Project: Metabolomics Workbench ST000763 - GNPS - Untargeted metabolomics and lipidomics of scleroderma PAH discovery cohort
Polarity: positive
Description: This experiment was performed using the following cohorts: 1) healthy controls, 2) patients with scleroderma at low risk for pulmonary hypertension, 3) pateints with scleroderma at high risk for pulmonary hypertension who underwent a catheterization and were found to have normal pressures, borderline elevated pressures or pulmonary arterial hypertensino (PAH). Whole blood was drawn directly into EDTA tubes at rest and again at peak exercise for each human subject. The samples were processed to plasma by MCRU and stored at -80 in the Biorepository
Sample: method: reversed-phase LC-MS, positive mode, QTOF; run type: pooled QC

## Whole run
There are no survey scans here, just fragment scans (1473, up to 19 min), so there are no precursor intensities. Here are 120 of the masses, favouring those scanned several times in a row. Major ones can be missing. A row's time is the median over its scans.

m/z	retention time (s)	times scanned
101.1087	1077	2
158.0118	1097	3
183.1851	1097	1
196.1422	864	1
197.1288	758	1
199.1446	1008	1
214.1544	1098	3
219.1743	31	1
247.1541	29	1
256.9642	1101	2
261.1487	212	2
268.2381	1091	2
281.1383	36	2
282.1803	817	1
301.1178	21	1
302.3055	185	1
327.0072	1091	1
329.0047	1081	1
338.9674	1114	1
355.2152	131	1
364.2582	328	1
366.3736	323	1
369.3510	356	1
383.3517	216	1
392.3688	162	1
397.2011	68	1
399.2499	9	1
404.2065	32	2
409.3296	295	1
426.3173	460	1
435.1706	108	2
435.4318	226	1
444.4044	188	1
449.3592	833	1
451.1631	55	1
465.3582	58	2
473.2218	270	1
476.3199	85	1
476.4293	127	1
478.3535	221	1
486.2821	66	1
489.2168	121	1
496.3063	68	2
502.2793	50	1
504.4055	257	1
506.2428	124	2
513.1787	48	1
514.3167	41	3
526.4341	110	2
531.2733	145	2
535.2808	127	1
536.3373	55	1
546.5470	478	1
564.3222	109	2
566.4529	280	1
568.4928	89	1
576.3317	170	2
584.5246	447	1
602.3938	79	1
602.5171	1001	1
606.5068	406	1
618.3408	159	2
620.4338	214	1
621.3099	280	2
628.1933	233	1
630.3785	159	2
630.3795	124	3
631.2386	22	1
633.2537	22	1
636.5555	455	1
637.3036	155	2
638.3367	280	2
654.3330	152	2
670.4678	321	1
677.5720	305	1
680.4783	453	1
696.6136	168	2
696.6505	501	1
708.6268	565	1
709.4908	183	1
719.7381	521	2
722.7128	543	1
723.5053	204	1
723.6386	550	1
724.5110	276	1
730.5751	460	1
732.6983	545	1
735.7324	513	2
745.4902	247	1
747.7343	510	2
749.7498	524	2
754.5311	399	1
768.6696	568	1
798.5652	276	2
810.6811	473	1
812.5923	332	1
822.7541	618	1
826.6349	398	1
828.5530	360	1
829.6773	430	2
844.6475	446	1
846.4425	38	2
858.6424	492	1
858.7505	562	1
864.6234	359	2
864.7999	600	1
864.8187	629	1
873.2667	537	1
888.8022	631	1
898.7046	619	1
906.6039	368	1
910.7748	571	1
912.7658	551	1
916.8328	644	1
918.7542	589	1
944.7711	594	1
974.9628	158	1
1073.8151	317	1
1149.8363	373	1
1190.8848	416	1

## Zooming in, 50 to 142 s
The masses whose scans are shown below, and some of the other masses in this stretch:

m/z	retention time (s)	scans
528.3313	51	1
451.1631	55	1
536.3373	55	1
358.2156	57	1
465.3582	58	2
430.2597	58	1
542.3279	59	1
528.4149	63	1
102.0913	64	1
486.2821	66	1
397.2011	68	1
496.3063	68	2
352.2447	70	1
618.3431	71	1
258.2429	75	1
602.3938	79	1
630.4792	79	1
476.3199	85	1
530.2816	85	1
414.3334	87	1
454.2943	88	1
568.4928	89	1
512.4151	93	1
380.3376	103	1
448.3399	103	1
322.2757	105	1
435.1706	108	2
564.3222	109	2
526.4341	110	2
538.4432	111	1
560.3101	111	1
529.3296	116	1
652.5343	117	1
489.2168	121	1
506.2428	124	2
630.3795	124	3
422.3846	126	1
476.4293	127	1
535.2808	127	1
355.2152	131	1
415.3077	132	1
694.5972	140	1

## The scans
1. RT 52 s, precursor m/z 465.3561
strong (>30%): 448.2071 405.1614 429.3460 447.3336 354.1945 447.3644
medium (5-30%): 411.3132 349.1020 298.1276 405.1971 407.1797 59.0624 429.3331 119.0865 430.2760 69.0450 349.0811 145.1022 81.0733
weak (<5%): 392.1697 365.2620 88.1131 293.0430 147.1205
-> Tentative composition C28H49O5+. This scan alone may not settle the call.

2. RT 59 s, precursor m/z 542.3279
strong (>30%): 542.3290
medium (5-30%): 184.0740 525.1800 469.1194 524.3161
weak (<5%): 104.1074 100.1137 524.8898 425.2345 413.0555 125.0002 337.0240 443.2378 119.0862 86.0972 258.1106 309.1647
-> Mass differences fit H2O to 524.3161. By mass alone: 104.1074 C5H14NO+. Often a marker: 104.1074 (choline); isomers are possible.

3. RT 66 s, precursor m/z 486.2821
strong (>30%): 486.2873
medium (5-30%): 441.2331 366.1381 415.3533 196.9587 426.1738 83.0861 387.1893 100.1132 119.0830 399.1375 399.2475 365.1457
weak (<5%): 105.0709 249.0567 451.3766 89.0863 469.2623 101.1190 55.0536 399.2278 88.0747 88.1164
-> By mass alone: 105.0709 C8H9+, 83.0861 C6H11+, 55.0536 C4H7+.

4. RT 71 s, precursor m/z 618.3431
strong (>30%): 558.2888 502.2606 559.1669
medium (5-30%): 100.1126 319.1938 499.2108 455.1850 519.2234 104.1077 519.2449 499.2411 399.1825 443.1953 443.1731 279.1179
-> By mass alone: 104.1077 C5H14NO+, 100.1126 C6H14N+. Often a marker: 104.1077 (choline); isomers are possible.

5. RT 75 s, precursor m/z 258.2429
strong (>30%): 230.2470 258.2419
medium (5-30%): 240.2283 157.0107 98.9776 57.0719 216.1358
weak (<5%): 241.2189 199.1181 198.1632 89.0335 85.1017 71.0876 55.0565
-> Ion C15H32NO2+, likely [M+H]+ of C15H31NO2; structure open. This scan alone may not settle the call.
Peaks: m/z 230.2470 C14H32NO+ loss of CO; m/z 258.2419 precursor

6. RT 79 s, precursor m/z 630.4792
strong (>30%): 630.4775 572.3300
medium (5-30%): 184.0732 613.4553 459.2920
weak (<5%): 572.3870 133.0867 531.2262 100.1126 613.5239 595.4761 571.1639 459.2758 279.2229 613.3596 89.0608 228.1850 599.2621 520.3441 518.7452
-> Mass differences fit NH3 to 613.4553. By mass alone: 133.0867 C6H13O3+.

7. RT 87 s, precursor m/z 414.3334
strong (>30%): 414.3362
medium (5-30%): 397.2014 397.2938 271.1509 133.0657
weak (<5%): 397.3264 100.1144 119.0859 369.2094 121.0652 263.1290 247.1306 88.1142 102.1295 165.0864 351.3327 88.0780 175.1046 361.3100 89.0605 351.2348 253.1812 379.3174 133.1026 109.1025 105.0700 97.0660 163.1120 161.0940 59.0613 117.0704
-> By mass alone: 121.0652 C8H9O+, 119.0859 C9H11+, 89.0605 C4H9O2+.

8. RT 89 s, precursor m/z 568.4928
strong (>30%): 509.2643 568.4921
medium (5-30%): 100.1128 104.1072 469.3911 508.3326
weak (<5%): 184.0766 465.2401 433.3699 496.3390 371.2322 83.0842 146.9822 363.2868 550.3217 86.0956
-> By mass alone: 104.1072 C5H14NO+, 100.1128 C6H14N+.

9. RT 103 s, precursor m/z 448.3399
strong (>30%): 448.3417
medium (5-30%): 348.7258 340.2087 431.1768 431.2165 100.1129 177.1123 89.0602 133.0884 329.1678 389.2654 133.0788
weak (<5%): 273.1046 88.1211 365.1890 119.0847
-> Mass differences fit C3H9N to 389.2654. By mass alone: 100.1129 C6H14N+, 89.0602 C4H9O2+. Often a marker: 89.0602 (polyethylene glycol unit); isomers are possible.

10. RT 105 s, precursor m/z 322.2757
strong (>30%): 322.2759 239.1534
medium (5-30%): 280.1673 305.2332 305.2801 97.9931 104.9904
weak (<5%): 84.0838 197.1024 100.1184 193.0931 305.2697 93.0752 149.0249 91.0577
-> Tentative composition C20H36NO2+. This scan alone may not settle the call.

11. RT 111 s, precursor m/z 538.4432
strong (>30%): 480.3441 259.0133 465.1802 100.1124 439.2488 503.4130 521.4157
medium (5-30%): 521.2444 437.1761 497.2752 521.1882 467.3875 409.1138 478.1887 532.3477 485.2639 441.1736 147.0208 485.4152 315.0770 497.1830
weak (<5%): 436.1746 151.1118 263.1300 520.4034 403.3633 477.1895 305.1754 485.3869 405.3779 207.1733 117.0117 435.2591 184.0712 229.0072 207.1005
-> Mass differences fit NH3 to 521.4157. By mass alone: 100.1124 C6H14N+.

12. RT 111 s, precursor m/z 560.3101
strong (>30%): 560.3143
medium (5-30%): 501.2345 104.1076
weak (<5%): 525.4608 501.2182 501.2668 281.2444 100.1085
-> Tentative composition C26H52KNO7P+. This scan alone may not settle the call.

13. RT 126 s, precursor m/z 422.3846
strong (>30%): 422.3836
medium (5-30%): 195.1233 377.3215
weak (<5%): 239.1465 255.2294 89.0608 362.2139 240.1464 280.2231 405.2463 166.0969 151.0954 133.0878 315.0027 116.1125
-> Tentative composition C23H52NO5+. This scan alone may not settle the call.

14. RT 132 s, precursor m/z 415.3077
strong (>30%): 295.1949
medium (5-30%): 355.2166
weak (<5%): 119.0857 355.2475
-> Tentative formulas, best first: C24H39N4O2+, score 0.09.

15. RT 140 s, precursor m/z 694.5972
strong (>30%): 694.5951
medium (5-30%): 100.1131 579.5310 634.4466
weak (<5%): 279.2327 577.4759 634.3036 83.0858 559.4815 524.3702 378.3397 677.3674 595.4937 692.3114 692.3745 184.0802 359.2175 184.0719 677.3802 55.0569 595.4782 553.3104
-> By mass alone: 100.1131 C6H14N+, 83.0858 C6H11+.

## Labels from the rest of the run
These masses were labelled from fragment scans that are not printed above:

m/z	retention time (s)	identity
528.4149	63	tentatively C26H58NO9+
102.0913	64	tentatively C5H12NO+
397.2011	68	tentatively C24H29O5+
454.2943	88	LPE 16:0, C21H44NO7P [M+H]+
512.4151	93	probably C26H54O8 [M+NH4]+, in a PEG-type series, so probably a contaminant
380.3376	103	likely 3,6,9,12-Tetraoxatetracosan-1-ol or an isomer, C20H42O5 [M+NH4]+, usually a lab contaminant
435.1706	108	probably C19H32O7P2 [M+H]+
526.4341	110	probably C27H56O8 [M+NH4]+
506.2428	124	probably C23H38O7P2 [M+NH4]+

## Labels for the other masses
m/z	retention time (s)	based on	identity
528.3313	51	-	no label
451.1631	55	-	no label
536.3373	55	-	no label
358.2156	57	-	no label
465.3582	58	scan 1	tentatively C28H49O5+
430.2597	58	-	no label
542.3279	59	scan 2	no label
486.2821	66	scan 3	no label
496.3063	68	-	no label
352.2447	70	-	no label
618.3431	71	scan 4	no label
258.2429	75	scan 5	probably C15H31NO2 [M+H]+
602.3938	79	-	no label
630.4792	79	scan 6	no label
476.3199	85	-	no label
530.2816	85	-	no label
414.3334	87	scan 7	no label
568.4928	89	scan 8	no label
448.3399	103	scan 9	no label
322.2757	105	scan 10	tentatively C20H36NO2+
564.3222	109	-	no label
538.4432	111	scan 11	no label
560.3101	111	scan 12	tentatively C26H52KNO7P+
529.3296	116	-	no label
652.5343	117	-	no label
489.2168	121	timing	probably [M+H]+ of the molecule that gives 506.2428 (C23H38O7P2)
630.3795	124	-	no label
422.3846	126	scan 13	tentatively C23H52NO5+
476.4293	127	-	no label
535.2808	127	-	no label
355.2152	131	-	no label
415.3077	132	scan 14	no label
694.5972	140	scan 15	no label

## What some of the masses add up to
- At 124 s, 2 masses probably come from one molecule, C23H38O7P2: 506.2428 [M+NH4]+ and 489.2168 [M+H]+.